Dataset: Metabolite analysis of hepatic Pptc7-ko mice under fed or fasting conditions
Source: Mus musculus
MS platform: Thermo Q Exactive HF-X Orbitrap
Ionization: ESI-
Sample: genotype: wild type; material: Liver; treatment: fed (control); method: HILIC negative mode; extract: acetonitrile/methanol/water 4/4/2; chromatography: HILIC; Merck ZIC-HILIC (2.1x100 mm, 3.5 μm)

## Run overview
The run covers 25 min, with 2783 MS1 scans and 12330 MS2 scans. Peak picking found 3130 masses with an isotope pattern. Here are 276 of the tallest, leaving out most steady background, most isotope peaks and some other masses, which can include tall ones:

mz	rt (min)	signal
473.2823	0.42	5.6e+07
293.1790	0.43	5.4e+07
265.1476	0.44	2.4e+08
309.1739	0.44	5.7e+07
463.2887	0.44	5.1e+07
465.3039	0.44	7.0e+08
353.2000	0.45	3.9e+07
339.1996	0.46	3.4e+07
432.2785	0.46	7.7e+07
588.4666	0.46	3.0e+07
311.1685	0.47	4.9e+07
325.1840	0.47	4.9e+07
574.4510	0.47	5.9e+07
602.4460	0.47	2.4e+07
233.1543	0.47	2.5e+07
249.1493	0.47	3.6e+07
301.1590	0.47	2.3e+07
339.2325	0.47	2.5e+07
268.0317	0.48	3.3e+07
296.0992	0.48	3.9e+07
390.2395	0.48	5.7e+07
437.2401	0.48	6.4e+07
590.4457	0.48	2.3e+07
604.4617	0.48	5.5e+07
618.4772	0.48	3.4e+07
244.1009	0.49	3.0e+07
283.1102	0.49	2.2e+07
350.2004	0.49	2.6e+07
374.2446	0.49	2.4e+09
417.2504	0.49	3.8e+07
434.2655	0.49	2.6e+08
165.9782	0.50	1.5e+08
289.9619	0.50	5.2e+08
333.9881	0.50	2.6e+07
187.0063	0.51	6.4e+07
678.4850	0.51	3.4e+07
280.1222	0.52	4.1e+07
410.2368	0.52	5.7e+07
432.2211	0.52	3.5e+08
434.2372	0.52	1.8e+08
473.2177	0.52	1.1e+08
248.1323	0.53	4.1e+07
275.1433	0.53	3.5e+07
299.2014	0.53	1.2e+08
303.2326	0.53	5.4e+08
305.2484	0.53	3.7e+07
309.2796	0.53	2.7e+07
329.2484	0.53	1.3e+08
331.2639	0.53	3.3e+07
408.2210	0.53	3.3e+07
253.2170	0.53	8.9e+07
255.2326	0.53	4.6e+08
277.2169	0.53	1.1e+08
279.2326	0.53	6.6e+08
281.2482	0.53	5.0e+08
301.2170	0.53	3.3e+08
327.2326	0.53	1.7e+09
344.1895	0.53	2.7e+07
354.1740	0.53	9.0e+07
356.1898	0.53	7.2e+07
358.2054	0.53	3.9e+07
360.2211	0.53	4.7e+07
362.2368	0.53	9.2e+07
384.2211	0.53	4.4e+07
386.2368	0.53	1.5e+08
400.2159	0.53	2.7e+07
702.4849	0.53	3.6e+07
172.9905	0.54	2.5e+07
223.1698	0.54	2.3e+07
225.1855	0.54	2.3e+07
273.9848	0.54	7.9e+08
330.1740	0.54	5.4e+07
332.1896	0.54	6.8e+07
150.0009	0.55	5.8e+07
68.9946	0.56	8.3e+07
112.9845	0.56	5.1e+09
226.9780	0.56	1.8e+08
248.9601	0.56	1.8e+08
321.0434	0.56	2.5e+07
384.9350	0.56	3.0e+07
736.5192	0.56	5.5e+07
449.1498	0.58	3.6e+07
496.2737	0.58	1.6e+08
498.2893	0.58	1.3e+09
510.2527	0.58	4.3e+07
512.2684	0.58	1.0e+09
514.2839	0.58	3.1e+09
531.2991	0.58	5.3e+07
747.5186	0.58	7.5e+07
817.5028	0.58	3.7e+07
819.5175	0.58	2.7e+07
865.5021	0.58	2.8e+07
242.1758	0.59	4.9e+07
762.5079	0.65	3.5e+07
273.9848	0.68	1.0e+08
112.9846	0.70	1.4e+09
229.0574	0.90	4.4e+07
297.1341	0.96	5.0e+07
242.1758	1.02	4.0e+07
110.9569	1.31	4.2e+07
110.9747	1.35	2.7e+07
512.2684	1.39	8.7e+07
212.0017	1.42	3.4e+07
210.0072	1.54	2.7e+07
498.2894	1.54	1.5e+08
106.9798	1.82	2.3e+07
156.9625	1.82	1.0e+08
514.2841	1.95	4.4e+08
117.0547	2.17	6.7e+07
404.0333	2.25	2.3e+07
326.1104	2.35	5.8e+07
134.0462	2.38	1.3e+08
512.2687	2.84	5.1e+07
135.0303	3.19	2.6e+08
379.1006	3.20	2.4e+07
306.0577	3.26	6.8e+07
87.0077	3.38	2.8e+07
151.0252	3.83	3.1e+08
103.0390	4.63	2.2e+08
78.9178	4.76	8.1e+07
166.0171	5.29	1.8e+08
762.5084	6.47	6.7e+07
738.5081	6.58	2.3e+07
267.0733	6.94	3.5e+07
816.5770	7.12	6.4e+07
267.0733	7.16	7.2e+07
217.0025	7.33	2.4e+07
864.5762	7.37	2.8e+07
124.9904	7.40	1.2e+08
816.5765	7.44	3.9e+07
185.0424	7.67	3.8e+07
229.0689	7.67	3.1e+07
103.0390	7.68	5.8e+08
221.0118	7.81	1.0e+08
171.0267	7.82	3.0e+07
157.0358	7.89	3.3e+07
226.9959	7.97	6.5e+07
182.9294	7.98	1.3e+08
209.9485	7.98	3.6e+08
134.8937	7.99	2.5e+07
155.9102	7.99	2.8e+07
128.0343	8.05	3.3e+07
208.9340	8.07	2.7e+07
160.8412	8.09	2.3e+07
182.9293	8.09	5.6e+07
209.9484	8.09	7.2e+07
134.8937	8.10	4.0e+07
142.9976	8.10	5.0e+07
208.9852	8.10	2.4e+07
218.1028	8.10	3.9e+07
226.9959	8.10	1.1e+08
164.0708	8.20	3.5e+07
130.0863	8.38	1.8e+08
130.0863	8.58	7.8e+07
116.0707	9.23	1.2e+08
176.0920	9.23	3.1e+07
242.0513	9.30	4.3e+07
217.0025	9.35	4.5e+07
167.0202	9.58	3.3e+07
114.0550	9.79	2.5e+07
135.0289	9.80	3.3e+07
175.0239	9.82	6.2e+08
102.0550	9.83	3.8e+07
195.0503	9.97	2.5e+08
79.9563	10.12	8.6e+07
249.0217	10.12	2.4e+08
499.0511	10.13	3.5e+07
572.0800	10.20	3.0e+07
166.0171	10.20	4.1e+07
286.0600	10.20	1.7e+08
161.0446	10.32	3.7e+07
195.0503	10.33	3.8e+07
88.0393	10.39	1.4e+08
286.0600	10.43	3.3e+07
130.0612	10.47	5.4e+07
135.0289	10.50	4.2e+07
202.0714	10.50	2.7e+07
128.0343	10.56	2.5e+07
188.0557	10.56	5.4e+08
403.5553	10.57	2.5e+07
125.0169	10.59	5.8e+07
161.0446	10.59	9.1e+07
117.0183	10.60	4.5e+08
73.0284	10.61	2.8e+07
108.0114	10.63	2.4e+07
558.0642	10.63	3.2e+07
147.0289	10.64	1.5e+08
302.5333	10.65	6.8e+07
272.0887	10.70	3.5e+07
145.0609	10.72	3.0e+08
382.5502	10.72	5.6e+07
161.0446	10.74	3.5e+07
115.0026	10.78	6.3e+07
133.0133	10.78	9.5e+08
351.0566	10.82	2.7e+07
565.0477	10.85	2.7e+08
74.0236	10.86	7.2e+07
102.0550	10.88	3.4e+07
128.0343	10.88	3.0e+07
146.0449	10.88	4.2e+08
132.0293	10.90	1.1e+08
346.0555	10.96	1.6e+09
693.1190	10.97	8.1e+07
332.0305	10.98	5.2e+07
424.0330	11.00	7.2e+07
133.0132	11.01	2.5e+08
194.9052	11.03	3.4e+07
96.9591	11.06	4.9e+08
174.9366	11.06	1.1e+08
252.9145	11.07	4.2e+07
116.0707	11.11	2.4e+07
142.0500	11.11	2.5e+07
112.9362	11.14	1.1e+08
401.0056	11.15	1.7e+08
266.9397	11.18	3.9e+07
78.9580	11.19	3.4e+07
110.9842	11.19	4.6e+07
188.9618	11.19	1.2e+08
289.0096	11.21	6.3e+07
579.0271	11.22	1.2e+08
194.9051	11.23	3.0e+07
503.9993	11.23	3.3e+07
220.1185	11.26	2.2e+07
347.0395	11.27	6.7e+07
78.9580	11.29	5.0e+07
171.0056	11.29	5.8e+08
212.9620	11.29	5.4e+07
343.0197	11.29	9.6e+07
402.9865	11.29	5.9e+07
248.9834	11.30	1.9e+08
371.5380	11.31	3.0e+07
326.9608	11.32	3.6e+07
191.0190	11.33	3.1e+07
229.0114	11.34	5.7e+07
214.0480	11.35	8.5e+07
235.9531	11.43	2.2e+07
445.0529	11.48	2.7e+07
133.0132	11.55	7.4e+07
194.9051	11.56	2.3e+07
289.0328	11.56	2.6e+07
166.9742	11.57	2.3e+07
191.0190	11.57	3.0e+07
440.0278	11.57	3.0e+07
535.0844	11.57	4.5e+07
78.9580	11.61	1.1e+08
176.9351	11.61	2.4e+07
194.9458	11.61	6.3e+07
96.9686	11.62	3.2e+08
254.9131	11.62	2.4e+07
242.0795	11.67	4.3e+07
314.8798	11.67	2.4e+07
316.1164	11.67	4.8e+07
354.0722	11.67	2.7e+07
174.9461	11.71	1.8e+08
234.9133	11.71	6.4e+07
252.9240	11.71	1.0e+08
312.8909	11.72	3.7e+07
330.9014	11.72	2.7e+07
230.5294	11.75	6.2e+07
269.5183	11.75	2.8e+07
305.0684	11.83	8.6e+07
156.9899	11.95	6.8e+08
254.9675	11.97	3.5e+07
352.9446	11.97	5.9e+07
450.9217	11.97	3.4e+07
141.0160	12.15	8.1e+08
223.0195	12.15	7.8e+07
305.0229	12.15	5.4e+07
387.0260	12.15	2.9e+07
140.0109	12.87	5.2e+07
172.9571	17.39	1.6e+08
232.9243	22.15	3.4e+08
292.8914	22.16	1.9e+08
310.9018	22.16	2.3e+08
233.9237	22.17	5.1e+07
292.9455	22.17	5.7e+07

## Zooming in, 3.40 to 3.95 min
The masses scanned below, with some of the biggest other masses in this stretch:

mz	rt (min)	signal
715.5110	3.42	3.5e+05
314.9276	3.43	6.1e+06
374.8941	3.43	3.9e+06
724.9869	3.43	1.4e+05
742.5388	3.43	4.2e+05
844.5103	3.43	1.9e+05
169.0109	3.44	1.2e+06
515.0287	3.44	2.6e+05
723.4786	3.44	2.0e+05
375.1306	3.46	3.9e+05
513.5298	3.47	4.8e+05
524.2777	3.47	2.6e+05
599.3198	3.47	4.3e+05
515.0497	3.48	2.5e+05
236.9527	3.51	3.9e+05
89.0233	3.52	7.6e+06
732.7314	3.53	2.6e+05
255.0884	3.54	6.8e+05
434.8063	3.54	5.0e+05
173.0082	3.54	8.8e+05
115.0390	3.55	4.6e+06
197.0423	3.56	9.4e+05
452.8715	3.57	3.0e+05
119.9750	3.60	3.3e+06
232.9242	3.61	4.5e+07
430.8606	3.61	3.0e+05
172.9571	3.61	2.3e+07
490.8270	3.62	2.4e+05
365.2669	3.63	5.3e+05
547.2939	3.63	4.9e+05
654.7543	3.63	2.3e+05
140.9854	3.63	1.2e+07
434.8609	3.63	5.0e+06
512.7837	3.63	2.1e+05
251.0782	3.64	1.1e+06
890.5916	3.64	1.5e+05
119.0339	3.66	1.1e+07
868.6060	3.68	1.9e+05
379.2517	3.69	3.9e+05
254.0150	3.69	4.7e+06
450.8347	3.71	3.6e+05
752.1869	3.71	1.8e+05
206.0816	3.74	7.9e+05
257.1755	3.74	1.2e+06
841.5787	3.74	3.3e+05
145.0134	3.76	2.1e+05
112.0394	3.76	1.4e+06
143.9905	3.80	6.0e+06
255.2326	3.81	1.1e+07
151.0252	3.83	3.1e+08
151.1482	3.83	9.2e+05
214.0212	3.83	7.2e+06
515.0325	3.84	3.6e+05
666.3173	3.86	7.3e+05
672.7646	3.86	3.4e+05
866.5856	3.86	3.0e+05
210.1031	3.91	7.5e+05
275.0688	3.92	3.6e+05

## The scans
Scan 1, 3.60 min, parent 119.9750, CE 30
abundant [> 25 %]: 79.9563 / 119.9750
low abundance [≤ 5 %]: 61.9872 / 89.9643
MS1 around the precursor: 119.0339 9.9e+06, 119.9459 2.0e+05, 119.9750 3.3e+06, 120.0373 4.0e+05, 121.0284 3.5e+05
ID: Ion C2H2NO3S-, likely [M-H]- of C2H3NO3S; structure open.
Ranked candidates for C2H3NO3S [M-H]-:
- 0.11 cyanomethanesulfonic acid, N#CCS(=O)(=O)O
- 0.04 oxirene-2-sulfonamide, NS(=O)(=O)C1=CO1
- 0.85 none of these
Peak formulas, by exact mass:
- 89.9643 = CNO2S- (CH2O lost)
- 119.9750 = C2H2NO3S- (precursor)

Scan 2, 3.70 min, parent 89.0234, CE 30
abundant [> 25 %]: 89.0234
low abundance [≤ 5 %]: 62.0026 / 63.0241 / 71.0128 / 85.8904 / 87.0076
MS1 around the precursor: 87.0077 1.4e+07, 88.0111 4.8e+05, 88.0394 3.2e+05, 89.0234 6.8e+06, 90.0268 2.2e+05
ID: Ion C3H5O3-, likely [M-H]- of C3H6O3; structure open.

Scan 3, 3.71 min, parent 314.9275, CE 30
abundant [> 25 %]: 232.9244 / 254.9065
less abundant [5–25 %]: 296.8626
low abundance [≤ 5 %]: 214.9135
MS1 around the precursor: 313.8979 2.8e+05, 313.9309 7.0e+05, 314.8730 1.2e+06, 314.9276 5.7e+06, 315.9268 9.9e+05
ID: Reads as inorganic or metal-containing ion.

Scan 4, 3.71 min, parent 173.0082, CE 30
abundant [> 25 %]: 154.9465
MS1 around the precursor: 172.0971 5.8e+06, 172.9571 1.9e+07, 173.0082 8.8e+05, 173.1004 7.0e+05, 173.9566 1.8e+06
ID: Ion formula probably C5H2N4NaO2-. Another ion of the same compound would help confirm this. Some main peaks are unassigned, so the spectrum may be mixed. The spectrum may be mixed.

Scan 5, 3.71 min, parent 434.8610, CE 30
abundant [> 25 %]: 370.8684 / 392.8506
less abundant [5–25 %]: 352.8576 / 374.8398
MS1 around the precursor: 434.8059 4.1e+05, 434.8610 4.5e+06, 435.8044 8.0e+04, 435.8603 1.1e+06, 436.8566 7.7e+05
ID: Reads as inorganic or metal-containing ion.

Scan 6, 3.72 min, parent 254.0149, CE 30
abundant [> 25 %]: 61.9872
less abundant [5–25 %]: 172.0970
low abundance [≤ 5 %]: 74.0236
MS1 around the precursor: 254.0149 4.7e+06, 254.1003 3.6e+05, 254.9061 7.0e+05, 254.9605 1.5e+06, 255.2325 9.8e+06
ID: Formula candidates: C7H12NO5S2- 0.20. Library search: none.

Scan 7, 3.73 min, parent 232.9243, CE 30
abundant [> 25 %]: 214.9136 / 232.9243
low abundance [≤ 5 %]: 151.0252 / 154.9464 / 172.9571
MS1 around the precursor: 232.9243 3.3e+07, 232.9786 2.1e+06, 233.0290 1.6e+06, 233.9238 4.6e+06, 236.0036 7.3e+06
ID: Reads as inorganic or metal-containing ion.

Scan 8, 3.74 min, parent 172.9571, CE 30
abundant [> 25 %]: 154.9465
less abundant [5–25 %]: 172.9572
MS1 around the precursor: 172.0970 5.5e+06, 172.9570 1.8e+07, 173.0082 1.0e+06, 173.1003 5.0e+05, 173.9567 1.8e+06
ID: Reads as inorganic or metal-containing ion.

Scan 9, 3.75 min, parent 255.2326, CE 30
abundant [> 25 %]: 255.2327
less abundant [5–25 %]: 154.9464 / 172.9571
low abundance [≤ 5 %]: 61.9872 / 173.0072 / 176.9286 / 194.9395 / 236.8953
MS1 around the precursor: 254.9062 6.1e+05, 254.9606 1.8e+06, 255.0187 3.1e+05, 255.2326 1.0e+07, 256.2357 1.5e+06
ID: Ion formula probably C16H31O2-.

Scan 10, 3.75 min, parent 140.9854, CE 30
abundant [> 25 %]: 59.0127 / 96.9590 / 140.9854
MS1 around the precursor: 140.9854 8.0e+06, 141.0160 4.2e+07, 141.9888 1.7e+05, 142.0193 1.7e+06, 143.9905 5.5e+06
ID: Ion formula probably C2H5O5S-. A better scan would help confirm this. The spectrum may be mixed.
Peak formulas, by exact mass:
- 59.0127 = C2H3O2- (H2O3S lost)
- 96.9590 = HO4S- (C2H4O lost)
- 140.9854 = C2H5O5S- (precursor)

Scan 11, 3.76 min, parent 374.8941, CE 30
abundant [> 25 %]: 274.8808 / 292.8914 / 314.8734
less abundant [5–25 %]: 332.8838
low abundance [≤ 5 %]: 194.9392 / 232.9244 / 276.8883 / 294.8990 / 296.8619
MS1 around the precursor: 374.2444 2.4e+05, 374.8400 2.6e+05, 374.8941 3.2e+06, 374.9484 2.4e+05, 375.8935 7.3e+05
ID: Reads as inorganic or metal-containing ion.

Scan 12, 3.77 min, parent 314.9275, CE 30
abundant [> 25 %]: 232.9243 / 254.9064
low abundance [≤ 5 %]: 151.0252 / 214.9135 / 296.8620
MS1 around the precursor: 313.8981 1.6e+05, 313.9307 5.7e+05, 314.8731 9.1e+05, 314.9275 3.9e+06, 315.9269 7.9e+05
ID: Reads as inorganic or metal-containing ion.

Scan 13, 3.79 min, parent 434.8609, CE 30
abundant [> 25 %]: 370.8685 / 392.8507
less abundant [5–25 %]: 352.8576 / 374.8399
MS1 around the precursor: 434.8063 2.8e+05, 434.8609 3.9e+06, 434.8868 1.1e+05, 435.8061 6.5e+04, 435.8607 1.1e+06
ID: Reads as inorganic or metal-containing ion.

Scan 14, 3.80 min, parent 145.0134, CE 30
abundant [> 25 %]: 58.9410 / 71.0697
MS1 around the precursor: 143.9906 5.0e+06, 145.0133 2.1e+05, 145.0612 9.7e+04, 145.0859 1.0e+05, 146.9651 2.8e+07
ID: Ion formula probably C5H5O5-. A better scan would help confirm this.

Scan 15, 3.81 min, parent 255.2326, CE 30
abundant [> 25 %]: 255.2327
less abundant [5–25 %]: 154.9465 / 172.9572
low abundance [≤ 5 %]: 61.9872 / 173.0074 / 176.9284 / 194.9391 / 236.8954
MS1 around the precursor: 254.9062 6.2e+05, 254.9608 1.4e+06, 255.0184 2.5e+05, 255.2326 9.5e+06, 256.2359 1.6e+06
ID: Ion formula probably C16H31O2-.

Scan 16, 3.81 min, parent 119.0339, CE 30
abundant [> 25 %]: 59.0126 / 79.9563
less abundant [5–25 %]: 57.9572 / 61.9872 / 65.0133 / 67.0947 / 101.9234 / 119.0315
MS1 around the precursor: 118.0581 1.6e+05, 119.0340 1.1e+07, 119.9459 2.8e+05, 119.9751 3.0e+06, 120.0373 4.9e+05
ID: Neutral losses: C2H4O2 to 59.0126. No formula scored well. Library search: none.

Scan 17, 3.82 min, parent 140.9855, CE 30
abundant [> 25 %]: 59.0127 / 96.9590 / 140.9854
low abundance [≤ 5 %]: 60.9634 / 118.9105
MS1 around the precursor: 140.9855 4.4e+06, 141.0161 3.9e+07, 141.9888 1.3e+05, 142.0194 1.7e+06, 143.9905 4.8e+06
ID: Ion formula probably C2H5O5S-. A better scan would help confirm this. The spectrum may be mixed.
Peak formulas, by exact mass:
- 59.0127 = C2H3O2- (H2O3S lost)
- 96.9590 = HO4S- (C2H4O lost)
- 140.9854 = C2H5O5S- (precursor)

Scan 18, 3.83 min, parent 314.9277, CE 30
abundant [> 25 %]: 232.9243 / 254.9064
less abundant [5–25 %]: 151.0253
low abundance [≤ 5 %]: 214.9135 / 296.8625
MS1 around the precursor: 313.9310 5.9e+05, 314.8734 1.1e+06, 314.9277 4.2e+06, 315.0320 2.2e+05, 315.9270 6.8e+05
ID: Reads as inorganic or metal-containing ion.

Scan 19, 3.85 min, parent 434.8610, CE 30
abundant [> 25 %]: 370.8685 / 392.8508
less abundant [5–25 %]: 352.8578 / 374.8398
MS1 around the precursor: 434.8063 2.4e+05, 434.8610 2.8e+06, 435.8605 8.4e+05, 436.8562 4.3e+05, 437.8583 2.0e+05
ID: Reads as inorganic or metal-containing ion.

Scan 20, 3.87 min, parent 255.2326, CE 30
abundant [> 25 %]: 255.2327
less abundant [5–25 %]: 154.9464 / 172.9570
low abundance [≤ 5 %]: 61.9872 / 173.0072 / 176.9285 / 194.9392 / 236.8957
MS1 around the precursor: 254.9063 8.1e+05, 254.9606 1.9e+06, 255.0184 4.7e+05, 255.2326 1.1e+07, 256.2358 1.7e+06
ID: Ion formula probably C16H31O2-. A better scan would help confirm this.

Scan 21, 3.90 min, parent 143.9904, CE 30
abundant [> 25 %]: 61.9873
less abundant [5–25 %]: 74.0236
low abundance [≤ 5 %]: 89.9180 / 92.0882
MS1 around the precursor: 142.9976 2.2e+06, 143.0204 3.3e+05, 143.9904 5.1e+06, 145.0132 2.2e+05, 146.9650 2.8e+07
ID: Reads as inorganic or metal-containing ion.

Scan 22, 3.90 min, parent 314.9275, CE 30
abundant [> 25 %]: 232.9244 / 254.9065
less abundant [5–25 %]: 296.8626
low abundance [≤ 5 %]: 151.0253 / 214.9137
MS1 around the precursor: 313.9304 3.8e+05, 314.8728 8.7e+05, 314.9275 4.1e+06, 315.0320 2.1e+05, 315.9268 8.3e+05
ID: Reads as inorganic or metal-containing ion.

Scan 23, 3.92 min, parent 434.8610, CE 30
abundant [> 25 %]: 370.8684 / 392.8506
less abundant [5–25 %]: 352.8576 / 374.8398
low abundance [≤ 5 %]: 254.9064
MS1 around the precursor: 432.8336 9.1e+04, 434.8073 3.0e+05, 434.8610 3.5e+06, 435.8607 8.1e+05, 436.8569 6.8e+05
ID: Reads as inorganic or metal-containing ion.

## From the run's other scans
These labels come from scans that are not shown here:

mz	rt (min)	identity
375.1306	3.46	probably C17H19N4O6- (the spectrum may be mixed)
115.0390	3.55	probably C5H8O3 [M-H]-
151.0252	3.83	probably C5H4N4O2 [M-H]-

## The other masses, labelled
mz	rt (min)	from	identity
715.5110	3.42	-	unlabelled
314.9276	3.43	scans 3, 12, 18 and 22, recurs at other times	probably an inorganic or metal-containing ion (perhaps background, or a peak's tail)
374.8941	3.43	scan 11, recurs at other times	probably an inorganic or metal-containing ion (perhaps background, or a peak's tail)
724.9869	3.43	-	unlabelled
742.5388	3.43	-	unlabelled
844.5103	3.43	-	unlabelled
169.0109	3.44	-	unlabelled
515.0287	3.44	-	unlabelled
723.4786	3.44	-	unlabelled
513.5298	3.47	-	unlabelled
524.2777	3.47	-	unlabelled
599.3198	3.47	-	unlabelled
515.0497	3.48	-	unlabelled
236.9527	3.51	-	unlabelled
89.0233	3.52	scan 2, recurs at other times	probably C3H6O3 [M-H]- (perhaps background, or a peak's tail)
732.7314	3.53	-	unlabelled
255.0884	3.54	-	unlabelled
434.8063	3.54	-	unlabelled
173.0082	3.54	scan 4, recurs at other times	tentatively C5H2N4NaO2- (the spectrum may be mixed) (perhaps background, or a peak's tail)
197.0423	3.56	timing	probably [M-H+CH3COONa]- of the molecule that gives 115.0390 (C5H8O3)
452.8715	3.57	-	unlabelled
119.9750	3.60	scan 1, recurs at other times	probably C2H3NO3S [M-H]- (perhaps background, or a peak's tail)
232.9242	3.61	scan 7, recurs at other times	probably an inorganic or metal-containing ion (perhaps background, or a peak's tail)
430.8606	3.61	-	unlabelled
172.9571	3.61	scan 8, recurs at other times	probably an inorganic or metal-containing ion (perhaps background, or a peak's tail)
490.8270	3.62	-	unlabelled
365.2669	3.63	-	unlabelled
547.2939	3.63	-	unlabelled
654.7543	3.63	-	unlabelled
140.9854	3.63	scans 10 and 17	tentatively C2H5O5S- (the spectrum may be mixed)
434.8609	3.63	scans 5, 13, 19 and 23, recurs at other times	probably an inorganic or metal-containing ion (perhaps background, or a peak's tail)
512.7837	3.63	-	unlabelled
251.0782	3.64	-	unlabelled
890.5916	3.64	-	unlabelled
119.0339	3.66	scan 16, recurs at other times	unlabelled (perhaps background, or a peak's tail)
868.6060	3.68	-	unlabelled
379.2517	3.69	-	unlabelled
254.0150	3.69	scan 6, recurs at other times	unlabelled (perhaps background, or a peak's tail)
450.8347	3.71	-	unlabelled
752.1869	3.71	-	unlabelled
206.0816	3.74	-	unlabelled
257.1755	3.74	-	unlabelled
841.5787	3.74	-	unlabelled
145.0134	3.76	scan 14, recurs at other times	tentatively C5H5O5- (perhaps background, or a peak's tail)
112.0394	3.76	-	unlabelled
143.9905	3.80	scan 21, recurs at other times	probably an inorganic or metal-containing ion (perhaps background, or a peak's tail)
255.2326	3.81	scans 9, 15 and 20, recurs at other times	tentatively C16H31O2- (perhaps background, or a peak's tail)
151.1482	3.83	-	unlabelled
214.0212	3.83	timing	probably [M+NO3]- of the molecule that gives 151.0252 (C5H4N4O2)
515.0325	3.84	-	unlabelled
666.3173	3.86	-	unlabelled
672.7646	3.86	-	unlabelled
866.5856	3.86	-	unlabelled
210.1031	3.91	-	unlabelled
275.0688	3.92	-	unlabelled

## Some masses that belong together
- At 3.55 min, 2 masses probably come from one molecule, C5H8O3: 115.0390 [M-H]- and 197.0423 [M-H+CH3COONa]-.
- At 3.83 min, 2 masses probably come from one molecule, C5H4N4O2: 151.0252 [M-H]- and 214.0212 [M+NO3]-.